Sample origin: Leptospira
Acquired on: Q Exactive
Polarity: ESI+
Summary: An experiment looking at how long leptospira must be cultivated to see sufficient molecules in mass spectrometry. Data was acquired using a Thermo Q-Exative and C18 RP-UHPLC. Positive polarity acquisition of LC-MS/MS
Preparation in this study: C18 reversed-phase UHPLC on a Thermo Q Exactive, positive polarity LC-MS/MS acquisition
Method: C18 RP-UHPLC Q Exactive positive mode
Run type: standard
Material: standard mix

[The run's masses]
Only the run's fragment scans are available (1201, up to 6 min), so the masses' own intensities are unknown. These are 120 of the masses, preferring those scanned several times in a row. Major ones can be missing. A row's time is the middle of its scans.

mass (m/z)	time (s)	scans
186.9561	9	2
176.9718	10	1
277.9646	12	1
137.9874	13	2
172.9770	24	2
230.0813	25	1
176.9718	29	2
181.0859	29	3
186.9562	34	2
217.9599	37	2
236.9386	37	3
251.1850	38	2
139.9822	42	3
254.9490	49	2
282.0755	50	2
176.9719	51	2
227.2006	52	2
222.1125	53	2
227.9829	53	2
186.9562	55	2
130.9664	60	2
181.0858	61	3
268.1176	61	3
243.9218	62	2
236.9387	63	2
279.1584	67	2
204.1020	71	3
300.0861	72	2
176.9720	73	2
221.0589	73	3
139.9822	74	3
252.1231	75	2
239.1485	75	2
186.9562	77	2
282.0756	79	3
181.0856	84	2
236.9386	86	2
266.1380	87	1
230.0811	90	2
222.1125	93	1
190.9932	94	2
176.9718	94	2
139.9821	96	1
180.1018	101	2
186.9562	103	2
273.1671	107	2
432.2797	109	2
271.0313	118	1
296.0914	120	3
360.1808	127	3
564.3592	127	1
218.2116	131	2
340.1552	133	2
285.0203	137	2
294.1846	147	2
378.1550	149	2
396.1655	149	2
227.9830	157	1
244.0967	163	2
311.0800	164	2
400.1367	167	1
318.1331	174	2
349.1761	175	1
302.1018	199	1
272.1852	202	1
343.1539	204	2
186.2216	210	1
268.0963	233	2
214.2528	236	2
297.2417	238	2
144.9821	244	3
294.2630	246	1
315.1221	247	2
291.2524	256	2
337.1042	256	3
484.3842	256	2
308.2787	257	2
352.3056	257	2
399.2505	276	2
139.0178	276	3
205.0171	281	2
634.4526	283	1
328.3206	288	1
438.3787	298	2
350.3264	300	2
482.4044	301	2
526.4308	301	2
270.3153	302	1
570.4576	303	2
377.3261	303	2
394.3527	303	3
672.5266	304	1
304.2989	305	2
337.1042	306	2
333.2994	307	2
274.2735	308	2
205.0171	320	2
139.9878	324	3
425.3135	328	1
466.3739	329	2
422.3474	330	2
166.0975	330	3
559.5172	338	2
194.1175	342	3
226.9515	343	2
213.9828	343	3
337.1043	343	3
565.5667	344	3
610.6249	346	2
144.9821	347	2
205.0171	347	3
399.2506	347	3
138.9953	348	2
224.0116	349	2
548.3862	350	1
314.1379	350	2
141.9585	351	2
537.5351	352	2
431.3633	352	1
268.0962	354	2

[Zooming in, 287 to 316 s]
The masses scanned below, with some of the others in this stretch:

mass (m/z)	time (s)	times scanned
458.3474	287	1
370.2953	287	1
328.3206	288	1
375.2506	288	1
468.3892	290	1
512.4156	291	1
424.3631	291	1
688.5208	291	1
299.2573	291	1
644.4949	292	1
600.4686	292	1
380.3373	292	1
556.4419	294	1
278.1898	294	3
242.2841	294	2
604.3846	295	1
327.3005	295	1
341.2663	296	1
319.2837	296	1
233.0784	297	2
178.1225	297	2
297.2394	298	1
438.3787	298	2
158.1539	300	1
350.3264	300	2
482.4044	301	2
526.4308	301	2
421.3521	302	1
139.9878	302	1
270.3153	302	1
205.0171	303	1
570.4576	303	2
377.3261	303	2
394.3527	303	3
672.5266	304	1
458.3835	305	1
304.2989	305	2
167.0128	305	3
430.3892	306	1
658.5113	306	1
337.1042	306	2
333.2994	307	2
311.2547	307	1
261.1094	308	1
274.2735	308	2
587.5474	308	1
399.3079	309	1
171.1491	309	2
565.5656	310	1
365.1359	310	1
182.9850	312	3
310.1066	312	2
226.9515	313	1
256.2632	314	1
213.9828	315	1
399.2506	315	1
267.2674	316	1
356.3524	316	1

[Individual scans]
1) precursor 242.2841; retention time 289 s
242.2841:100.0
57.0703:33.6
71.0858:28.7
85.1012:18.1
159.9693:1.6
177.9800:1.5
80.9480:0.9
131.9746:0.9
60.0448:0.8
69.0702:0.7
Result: Composition C16H36N+; not identified further. Class: Organonitrogen compounds.
Assigned peaks:
242.2841 precursor
85.1012 C6H13+
71.0858 C5H11+
57.0703 C4H9+

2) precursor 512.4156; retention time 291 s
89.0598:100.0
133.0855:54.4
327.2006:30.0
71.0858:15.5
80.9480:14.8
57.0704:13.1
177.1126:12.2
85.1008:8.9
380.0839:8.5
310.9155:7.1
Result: C26H58NO8+; most likely C26H54O8 as [M+NH4]+. No structure assigned. Class: Organooxygen compounds.
Assigned peaks:
327.2006 C14H31O8+
177.1126 C8H17O4+
133.0855 C6H13O3+
89.0598 C4H9O2+
85.1008 C6H13+
71.0858 C5H11+
57.0704 C4H9+

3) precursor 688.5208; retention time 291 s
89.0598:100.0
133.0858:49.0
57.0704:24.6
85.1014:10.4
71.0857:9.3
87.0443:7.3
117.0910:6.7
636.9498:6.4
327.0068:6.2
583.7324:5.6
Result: Tentatively CCCCCCCCCCCCOCCOCCOCCOCCOCCOCCOCCOCCOCCOCCOCCO or a related isomer (C34H70O12, [M+NH4]+). Class: Organooxygen compounds.
Assigned peaks:
133.0858 C6H13O3+
117.0910 C6H13O2+
89.0598 C4H9O2+
87.0443 C4H7O2+
85.1014 C6H13+
71.0857 C5H11+
57.0704 C4H9+

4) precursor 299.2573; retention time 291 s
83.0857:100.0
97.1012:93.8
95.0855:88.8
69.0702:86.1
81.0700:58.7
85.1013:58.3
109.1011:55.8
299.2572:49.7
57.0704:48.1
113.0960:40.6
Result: Composition C18H35O3+; not identified further.
Assigned peaks:
299.2572 precursor
113.0960 C7H13O+
109.1011 C8H13+
97.1012 C7H13+
95.0855 C7H11+
85.1013 C6H13+
83.0857 C6H11+
81.0700 C6H9+
69.0702 C5H9+
57.0704 C4H9+

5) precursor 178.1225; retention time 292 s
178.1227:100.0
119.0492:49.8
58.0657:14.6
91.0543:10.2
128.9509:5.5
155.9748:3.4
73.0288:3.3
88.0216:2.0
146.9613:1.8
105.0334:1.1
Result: [M]+ of C11H16NO, probably trimethyl(phenacyl)azanium, C[N+](C)(C)CC(=O)c1ccccc1.
Ranked candidates for C11H16NO [M]+:
trimethyl(phenacyl)azanium, C[N+](C)(C)CC(=O)c1ccccc1: 0.75
other: 0.25
Assigned peaks:
178.1227 precursor
119.0492 C8H7O+ from *CC(=O)c1ccccc1
91.0543 C7H7+ loss of C4H9NO
58.0657 C3H8N+ dimethyliminium

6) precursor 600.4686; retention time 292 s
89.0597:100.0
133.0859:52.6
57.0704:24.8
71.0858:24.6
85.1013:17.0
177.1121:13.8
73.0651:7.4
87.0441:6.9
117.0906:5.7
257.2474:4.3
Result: Putatively Polidocanol (C30H62O10, [M+NH4]+): CCCCCCCCCCCCOCCOCCOCCOCCOCCOCCOCCOCCOCCO Branching and double-bond position are not determined by this spectrum. (Organooxygen compounds).
Assigned peaks:
257.2474 C16H33O2+
177.1121 C8H17O4+
133.0859 C6H13O3+
117.0906 C6H13O2+
89.0597 C4H9O2+
85.1013 C6H13+
73.0651 C4H9O+
71.0858 C5H11+
57.0704 C4H9+

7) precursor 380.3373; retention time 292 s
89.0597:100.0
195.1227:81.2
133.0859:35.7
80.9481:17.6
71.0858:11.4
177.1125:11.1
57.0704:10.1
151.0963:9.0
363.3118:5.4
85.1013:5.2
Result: Tentatively 3,6,9,12-Tetraoxatetracosan-1-ol, CCCCCCCCCCCCOCCOCCOCCOCCO or a related isomer (C20H42O5, [M+NH4]+). Class: Organooxygen compounds.
Assigned peaks:
363.3118 C20H43O5+ loss of NH3
195.1227 C8H19O5+
151.0963 C6H15O4+
85.1013 C6H13+
71.0858 C5H11+
57.0704 C4H9+

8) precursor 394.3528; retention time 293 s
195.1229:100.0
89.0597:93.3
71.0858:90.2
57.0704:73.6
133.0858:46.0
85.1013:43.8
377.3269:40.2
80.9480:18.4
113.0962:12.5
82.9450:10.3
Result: C21H48NO5+; most likely C21H44O5 as [M+NH4]+. No structure assigned. Class: Organooxygen compounds.
Assigned peaks:
377.3269 C21H45O5+ loss of NH3
195.1229 C8H19O5+
113.0962 C7H13O+
85.1013 C6H13+
71.0858 C5H11+
57.0704 C4H9+

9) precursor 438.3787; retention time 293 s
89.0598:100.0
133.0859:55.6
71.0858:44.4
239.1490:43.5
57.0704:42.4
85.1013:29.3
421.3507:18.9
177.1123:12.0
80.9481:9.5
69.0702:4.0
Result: C23H52NO6+; most likely C23H48O6 as [M+NH4]+. No structure assigned. Class: Organooxygen compounds.
Assigned peaks:
421.3507 C23H49O6+ loss of NH3
239.1490 C10H23O6+
85.1013 C6H13+
71.0858 C5H11+
69.0702 C5H9+
57.0704 C4H9+

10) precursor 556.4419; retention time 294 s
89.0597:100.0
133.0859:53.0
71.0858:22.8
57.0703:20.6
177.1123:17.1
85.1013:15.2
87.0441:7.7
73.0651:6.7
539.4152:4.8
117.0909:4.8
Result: Likely Octaethylene glycol monododecyl ether, CCCCCCCCCCCCOCCOCCOCCOCCOCCOCCOCCOCCO or a close isomer (C28H58O9, [M+NH4]+). Class: Organooxygen compounds.
Assigned peaks:
539.4152 C28H59O9+ loss of NH3
177.1123 C8H17O4+
133.0859 C6H13O3+
117.0909 C6H13O2+
89.0597 C4H9O2+
87.0441 C4H7O2+
85.1013 C6H13+
73.0651 C4H9O+
71.0858 C5H11+
57.0703 C4H9+

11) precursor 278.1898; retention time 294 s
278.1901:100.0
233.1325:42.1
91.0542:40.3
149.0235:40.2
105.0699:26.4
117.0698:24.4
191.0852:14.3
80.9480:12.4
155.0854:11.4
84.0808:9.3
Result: Composition C20H24N+; not identified further. Class: Dibenzocycloheptenes.
Assigned peaks:
278.1901 precursor
233.1325 C18H17+ loss of C2H7N
191.0852 C15H11+ loss of C5H13N
155.0854 C12H11+
117.0698 C9H9+
105.0699 C8H9+
91.0542 C7H7+
84.0808 C5H10N+

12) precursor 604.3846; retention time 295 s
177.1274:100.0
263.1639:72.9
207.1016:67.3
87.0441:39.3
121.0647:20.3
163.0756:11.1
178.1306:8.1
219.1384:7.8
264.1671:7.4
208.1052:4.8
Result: [M+NH4]+ of C34H50O8, probably Cc1cc(CCC(=O)OCCOCCOCCOC(=O)CCc2cc(C)c(O)c(C(C)(C)C)c2)cc(C(C)(C)C)c1O. Class: Benzene and substituted derivatives.
Ranked candidates for C34H50O8 [M+NH4]+:
Cc1cc(CCC(=O)OCCOCCOCCOC(=O)CCc2cc(C)c(O)c(C(C)(C)C)c2)cc(C(C)(C)C)c1O: 0.85
other: 0.15
Assigned peaks:
263.1639 C16H23O3+ from *CCOC(=O)CCc1cc(C)c(O)c(C(C)(C)C)c1
219.1384 C14H19O2+ from *C(=O)CCc1cc(C)c(O)c(C(C)(C)C)c1
207.1016 C12H15O3+
177.1274 C12H17O+ from *Cc1cc(C)c(O)c(C(C)(C)C)c1
163.0756 C10H11O2+
121.0647 C8H9O+
87.0441 C4H7O2+

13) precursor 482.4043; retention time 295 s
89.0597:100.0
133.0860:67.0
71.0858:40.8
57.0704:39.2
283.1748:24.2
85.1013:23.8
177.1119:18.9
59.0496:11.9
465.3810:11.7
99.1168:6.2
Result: C25H56NO7+; most likely C25H52O7 as [M+NH4]+. No structure assigned. Class: Organooxygen compounds.
Assigned peaks:
465.3810 C25H53O7+ loss of NH3
283.1748 C12H27O7+
99.1168 C7H15+
85.1013 C6H13+
71.0858 C5H11+
59.0496 C3H7O+
57.0704 C4H9+

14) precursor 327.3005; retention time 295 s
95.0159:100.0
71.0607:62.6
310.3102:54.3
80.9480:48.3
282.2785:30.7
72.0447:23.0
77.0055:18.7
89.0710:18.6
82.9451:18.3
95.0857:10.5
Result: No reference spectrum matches. No formula scored well. Mass differences fit CH3NO to 282.2785. Small ions: 95.0857 C7H11+, 89.0710 C3H9N2O+, 72.0447 C3H6NO+, 71.0607 C3H7N2+.

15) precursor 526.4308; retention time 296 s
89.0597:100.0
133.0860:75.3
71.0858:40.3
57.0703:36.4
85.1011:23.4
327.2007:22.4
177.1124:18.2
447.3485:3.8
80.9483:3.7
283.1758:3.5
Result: Tentatively CCCCCCCCCCCCCOCCOCCOCCOCCOCCOCCOCCO or a related isomer (C27H56O8, [M+NH4]+). Class: Organooxygen compounds.
Assigned peaks:
327.2007 C14H31O8+
85.1011 C6H13+
71.0858 C5H11+
57.0703 C4H9+

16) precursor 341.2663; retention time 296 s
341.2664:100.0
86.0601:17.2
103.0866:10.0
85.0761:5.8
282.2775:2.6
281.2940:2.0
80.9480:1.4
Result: Composition C18H38NaO4+; not identified further. This ion alone may not settle the call.

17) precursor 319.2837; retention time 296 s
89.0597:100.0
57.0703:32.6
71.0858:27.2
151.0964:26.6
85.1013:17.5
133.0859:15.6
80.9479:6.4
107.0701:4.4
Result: C18H38O4, seen as [M+H]+. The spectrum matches Triethylene Glycol Monododecyl Ether, C(CCCCCCCCCCC)OCCOCCOCCO (MSI level 2). Chain isomers are possible.
Assigned peaks:
151.0964 C6H15O4+
107.0701 C4H11O3+
85.1013 C6H13+
71.0858 C5H11+
57.0703 C4H9+

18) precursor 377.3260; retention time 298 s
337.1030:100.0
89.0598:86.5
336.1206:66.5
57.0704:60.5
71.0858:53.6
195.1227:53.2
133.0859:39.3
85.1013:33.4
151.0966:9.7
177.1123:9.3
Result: Appears at about the same time as scan 8, and together they fit one molecule, C21H44O5, as [M+NH4]+ there and [M+H]+ here. So this ion is probably C21H45O5+.
Assigned peaks:
195.1227 C8H19O5+
151.0966 C6H15O4+
85.1013 C6H13+
71.0858 C5H11+
57.0704 C4H9+

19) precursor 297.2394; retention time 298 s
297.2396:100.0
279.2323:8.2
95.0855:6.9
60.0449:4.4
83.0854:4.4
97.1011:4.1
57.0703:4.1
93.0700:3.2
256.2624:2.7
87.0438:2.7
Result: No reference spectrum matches. No formula scored well. Small ions: 97.1011 C7H13+, 95.0855 C7H11+, 93.0700 C7H9+, 87.0438 C4H7O2+, 83.0854 C6H11+, 60.0449 C2H6NO+, 57.0703 C4H9+.

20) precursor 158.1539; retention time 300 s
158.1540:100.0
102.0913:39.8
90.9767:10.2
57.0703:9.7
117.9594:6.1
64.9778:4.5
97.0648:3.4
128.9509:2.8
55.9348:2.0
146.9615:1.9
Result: C9H20NO+; most likely C9H19NO as [M+H]+. No structure assigned. A better scan would help confirm this.
Assigned peaks:
158.1540 precursor
102.0913 C5H12NO+ loss of C4H8
57.0703 C4H9+

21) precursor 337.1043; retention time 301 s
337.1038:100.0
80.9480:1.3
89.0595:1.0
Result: Composition C18H18NaO5+; not identified further. This ion alone may not settle the call.

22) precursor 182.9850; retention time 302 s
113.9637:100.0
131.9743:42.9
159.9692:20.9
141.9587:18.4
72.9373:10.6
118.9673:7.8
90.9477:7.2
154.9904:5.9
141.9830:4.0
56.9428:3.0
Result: Reads as inorganic or metal-containing ion.

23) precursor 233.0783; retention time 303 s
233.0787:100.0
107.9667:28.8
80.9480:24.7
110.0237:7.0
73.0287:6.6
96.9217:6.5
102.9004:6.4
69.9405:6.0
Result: Ion formula probably C11H14NaO4+. This ion alone may not settle the call.

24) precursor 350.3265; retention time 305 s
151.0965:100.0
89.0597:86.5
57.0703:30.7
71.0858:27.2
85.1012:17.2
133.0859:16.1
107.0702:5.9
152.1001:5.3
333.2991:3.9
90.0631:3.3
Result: Tentatively 2-[2-(2-tridecoxyethoxy)ethoxy]ethanol, CCCCCCCCCCCCCOCCOCCOCCO or a related isomer (C19H40O4, [M+NH4]+). Class: Organooxygen compounds.
Assigned peaks:
151.0965 C6H15O4+
107.0702 C4H11O3+
85.1012 C6H13+
71.0858 C5H11+
57.0703 C4H9+

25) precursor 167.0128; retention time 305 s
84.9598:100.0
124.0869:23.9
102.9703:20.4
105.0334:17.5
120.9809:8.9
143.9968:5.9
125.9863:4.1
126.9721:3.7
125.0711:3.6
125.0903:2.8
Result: Probably not a sample metabolite as such: calcium adduct ion, CaC5H7N2O2+.

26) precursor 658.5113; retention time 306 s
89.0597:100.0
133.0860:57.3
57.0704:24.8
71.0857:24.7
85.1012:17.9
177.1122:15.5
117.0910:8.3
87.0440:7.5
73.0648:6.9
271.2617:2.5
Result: Tentatively C13-Alcohol-10-ethoxylate, CCCCCCCCCCCCCOCCOCCOCCOCCOCCOCCOCCOCCOCCOCCO or a related isomer (C33H68O11, [M+NH4]+). Class: Organooxygen compounds.
Ranked candidates for C33H68O11 [M+NH4]+:
C13-Alcohol-10-ethoxylate, CCCCCCCCCCCCCOCCOCCOCCOCCOCCOCCOCCOCCOCCOCCO: 0.38
CC(C)CCCCCCCCCCOCCOCCOCCOCCOCCOCCOCCOCCOCCOCCO: 0.04
other: 0.58
Assigned peaks:
177.1122 C8H17O4+
133.0860 C6H13O3+
117.0910 C6H13O2+
89.0597 C4H9O2+
87.0440 C4H7O2+
85.1012 C6H13+
73.0648 C4H9O+
71.0857 C5H11+
57.0704 C4H9+

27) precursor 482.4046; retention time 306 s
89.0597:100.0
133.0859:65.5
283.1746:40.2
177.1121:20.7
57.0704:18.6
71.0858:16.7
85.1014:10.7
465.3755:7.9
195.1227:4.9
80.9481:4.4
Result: C25H56NO7+; most likely C25H52O7 as [M+NH4]+. No structure assigned. Class: Organooxygen compounds.
Ranked candidates for C25H52O7 [M+NH4]+:
CCCCCCCCCCCCCOCCOCCOCCOCCOCCOCCO: 0.27
CCCCCCCCCCCC(C)OCCOCCOCCOCCOCCOCCO (in silico): 0.08
other: 0.65
Assigned peaks:
283.1746 C12H27O7+
195.1227 C8H19O5+
85.1014 C6H13+
71.0858 C5H11+
57.0704 C4H9+

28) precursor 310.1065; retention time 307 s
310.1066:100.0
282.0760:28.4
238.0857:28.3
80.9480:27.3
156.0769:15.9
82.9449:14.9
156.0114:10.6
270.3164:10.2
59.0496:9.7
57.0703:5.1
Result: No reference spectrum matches. No formula scored well. Mass differences fit C2H4 to 282.0760. Small ions: 59.0496 C3H7O+, 57.0703 C4H9+.

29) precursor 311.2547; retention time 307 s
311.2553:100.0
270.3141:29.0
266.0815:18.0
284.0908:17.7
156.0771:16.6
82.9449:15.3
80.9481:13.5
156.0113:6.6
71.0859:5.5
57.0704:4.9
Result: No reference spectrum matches. No formula scored well. Small ions: 71.0859 C5H11+, 57.0704 C4H9+.

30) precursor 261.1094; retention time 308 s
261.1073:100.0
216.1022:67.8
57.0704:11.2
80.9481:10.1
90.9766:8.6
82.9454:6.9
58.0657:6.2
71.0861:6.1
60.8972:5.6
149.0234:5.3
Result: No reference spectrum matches. No formula scored well. Small ions: 71.0861 C5H11+, 58.0657 C3H8N+, 57.0704 C4H9+.

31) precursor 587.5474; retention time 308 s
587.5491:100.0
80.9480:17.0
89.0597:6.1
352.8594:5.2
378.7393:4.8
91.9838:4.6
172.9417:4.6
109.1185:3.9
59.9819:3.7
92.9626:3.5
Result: Composition C36H72N2NaO2+; not identified further. This ion alone may not settle the call.

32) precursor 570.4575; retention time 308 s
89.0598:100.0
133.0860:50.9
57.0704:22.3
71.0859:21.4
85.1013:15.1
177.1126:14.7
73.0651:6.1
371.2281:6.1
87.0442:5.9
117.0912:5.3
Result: Tentatively CCCCCCCCCCCCCOCCOCCOCCOCCOCCOCCOCCOCCO or a related isomer (C29H60O9, [M+NH4]+). Class: Organooxygen compounds.
Ranked candidates for C29H60O9 [M+NH4]+:
CCCCCCCCCCCCCOCCOCCOCCOCCOCCOCCOCCOCCO: 0.41
CC(C)CCCCCCCCCCOCCOCCOCCOCCOCCOCCOCCOCCO: 0.10
other: 0.49
Assigned peaks:
371.2281 C16H35O9+
177.1126 C8H17O4+
133.0860 C6H13O3+
117.0912 C6H13O2+
89.0598 C4H9O2+
87.0442 C4H7O2+
85.1013 C6H13+
73.0651 C4H9O+
71.0859 C5H11+
57.0704 C4H9+

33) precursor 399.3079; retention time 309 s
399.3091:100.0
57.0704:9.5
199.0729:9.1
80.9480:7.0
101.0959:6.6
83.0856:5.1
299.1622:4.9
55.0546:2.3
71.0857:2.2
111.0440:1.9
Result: Composition C21H44NaO5+; not identified further. This ion alone may not settle the call.

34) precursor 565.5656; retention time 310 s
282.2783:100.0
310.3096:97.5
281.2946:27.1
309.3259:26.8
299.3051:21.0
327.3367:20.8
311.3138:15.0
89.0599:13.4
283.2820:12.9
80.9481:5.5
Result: Likely N-[2-(hexadecanoylamino)ethyl]octadecanamide, CCCCCCCCCCCCCCCCCC(=O)NCCNC(=O)CCCCCCCCCCCCCCC or a close isomer (C36H72N2O2, [M+H]+). Class: Fatty Acyls.
Assigned peaks:
327.3367 C20H43N2O+
310.3096 C20H40NO+
309.3259 C20H41N2+
299.3051 C18H39N2O+
282.2783 C18H36NO+
281.2946 C18H37N2+

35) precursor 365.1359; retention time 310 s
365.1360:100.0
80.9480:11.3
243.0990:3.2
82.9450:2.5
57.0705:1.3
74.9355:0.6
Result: Ion formula probably C20H22NaO5+. This ion alone may not settle the call.

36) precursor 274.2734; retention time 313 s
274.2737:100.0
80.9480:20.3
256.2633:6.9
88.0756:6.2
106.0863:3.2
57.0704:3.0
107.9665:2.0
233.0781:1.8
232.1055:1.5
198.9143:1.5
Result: Composition C16H36NO2+; not identified further.

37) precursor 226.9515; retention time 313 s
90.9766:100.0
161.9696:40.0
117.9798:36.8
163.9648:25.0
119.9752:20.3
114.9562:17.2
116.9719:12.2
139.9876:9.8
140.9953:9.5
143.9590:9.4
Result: Reads as salt cluster ion.

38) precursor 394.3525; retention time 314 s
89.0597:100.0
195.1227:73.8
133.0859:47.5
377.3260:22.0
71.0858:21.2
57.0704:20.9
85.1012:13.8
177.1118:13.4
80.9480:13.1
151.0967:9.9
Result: C21H48NO5+; most likely C21H44O5 as [M+NH4]+. No structure assigned. Class: Organooxygen compounds.
Assigned peaks:
377.3260 C21H45O5+ loss of NH3
195.1227 C8H19O5+
151.0967 C6H15O4+
85.1012 C6H13+
71.0858 C5H11+
57.0704 C4H9+

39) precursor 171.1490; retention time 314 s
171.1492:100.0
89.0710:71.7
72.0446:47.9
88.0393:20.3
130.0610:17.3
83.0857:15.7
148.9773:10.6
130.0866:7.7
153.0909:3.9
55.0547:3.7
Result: [M+H]+ of C9H18N2O, probably 3-Cyclohexyl-1,1-dimethylurea, CN(C)C(=O)NC1CCCCC1.
Ranked candidates for C9H18N2O [M+H]+:
3-Cyclohexyl-1,1-dimethylurea, CN(C)C(=O)NC1CCCCC1: 0.72
other: 0.28
Assigned peaks:
171.1492 precursor
89.0710 C3H9N2O+ loss of C6H10
83.0857 C6H11+ from *C1CCCCC1
72.0446 C3H6NO+ loss of C6H13N
55.0547 C4H7+

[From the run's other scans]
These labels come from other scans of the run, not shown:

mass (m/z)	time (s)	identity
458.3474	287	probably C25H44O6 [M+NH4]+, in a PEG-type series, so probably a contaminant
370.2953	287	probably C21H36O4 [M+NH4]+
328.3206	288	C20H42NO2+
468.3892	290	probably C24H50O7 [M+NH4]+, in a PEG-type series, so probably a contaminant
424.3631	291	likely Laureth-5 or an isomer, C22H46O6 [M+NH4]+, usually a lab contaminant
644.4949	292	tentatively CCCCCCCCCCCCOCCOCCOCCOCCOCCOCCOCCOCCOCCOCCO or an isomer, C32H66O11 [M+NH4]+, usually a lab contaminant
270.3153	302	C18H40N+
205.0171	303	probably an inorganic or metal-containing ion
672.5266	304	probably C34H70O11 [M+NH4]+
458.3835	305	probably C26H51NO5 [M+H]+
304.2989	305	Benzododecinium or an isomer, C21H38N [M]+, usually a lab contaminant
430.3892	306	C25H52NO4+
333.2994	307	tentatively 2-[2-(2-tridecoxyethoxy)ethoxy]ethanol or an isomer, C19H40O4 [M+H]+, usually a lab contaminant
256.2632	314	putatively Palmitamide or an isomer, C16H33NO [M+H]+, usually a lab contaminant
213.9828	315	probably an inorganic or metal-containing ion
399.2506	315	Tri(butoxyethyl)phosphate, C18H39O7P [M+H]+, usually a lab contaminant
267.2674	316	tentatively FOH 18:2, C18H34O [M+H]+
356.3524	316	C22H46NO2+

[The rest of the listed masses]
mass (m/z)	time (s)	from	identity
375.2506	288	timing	probably [M+Na]+ of the molecule that gives 370.2953 (C21H36O4)
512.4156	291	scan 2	probably C26H54O8 [M+NH4]+, in a PEG-type series, so probably a contaminant
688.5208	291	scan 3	tentatively CCCCCCCCCCCCOCCOCCOCCOCCOCCOCCOCCOCCOCCOCCOCCO or an isomer, C34H70O12 [M+NH4]+, usually a lab contaminant
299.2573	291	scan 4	C18H35O3+
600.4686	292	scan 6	putatively Polidocanol or an isomer, C30H62O10 [M+NH4]+, usually a lab contaminant
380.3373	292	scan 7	tentatively 3,6,9,12-Tetraoxatetracosan-1-ol or an isomer, C20H42O5 [M+NH4]+, usually a lab contaminant
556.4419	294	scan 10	likely Octaethylene glycol monododecyl ether or an isomer, C28H58O9 [M+NH4]+, usually a lab contaminant
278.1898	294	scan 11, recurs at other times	C20H24N+ (perhaps background, or a peak's tail)
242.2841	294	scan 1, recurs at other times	C16H36N+ (perhaps background, or a peak's tail)
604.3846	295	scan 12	likely Cc1cc(CCC(=O)OCCOCCOCCOC(=O)CCc2cc(C)c(O)c(C(C)(C)C)c2)cc(C(C)(C)C)c1O, C34H50O8 [M+NH4]+, usually a lab contaminant
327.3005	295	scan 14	unassigned
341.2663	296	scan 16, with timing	probably [M+Na]+ of the molecule that gives 319.2837 (putatively Triethylene Glycol Monododecyl Ether or an isomer), usually a lab contaminant
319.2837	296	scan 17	putatively Triethylene Glycol Monododecyl Ether or an isomer, C18H38O4 [M+H]+, usually a lab contaminant
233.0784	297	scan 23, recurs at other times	tentatively C11H14NaO4+ (perhaps background, or a peak's tail)
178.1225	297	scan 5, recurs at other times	likely trimethyl(phenacyl)azanium, C11H16NO [M]+ (perhaps background, or a peak's tail)
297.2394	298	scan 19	unassigned
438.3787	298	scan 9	probably C23H48O6 [M+NH4]+, in a PEG-type series, so probably a contaminant
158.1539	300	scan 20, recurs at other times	probably C9H19NO [M+H]+ (perhaps background, or a peak's tail)
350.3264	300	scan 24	tentatively 2-[2-(2-tridecoxyethoxy)ethoxy]ethanol or an isomer, C19H40O4 [M+NH4]+, usually a lab contaminant
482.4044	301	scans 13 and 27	probably C25H52O7 [M+NH4]+, in a PEG-type series, so probably a contaminant
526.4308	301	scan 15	tentatively CCCCCCCCCCCCCOCCOCCOCCOCCOCCOCCOCCO or an isomer, C27H56O8 [M+NH4]+, usually a lab contaminant
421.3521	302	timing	probably [M+H]+ of the molecule that gives 438.3787 (C23H48O6), in a PEG-type series, so probably a contaminant
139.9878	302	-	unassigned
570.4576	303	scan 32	tentatively CCCCCCCCCCCCCOCCOCCOCCOCCOCCOCCOCCOCCO or an isomer, C29H60O9 [M+NH4]+, usually a lab contaminant
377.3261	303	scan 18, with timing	probably [M+H]+ of the molecule that gives 394.3527 (C21H44O5), in a PEG-type series, so probably a contaminant
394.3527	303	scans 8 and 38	probably C21H44O5 [M+NH4]+, in a PEG-type series, so probably a contaminant
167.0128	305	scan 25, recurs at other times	probably a calcium adduct ion (perhaps background, or a peak's tail)
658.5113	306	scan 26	tentatively C13-Alcohol-10-ethoxylate or an isomer, C33H68O11 [M+NH4]+, usually a lab contaminant
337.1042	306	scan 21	probably C18H18NaO5+
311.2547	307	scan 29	unassigned
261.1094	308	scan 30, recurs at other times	unassigned (perhaps background, or a peak's tail)
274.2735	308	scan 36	probably C16H36NO2+
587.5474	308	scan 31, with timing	probably [M+Na]+ of the molecule that gives 565.5656 (likely N-[2-(hexadecanoylamino)ethyl]octadecanamide or an isomer), usually a lab contaminant
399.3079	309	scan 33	probably C21H44NaO5+
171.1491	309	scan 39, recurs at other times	likely 3-Cyclohexyl-1,1-dimethylurea, C9H18N2O [M+H]+ (perhaps background, or a peak's tail)
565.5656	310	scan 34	likely N-[2-(hexadecanoylamino)ethyl]octadecanamide or an isomer, C36H72N2O2 [M+H]+, usually a lab contaminant
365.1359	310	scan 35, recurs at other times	tentatively C20H22NaO5+ (perhaps background, or a peak's tail)
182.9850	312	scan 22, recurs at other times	probably an inorganic or metal-containing ion (perhaps background, or a peak's tail)
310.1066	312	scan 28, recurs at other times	unassigned (perhaps background, or a peak's tail)
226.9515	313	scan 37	probably a salt cluster ion

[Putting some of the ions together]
- At 287 s, 2 masses probably come from one molecule, C21H36O4: 370.2953 [M+NH4]+ and 375.2506 [M+Na]+.
- At 296 s, 2 masses probably come from one molecule, putatively Triethylene Glycol Monododecyl Ether or an isomer (C18H38O4), usually a lab contaminant: 319.2837 [M+H]+ and 341.2663 [M+Na]+.
- At 298 s, 2 masses probably come from one molecule, C23H48O6, in a PEG-type series, so probably a contaminant: 438.3787 [M+NH4]+ and 421.3521 [M+H]+.
- At 303 s, 2 masses probably come from one molecule, C21H44O5, in a PEG-type series, so probably a contaminant: 394.3527 [M+NH4]+ and 377.3261 [M+H]+.
- At 310 s, 2 masses probably come from one molecule, likely N-[2-(hexadecanoylamino)ethyl]octadecanamide or an isomer (C36H72N2O2), usually a lab contaminant: 565.5656 [M+H]+ and 587.5474 [M+Na]+.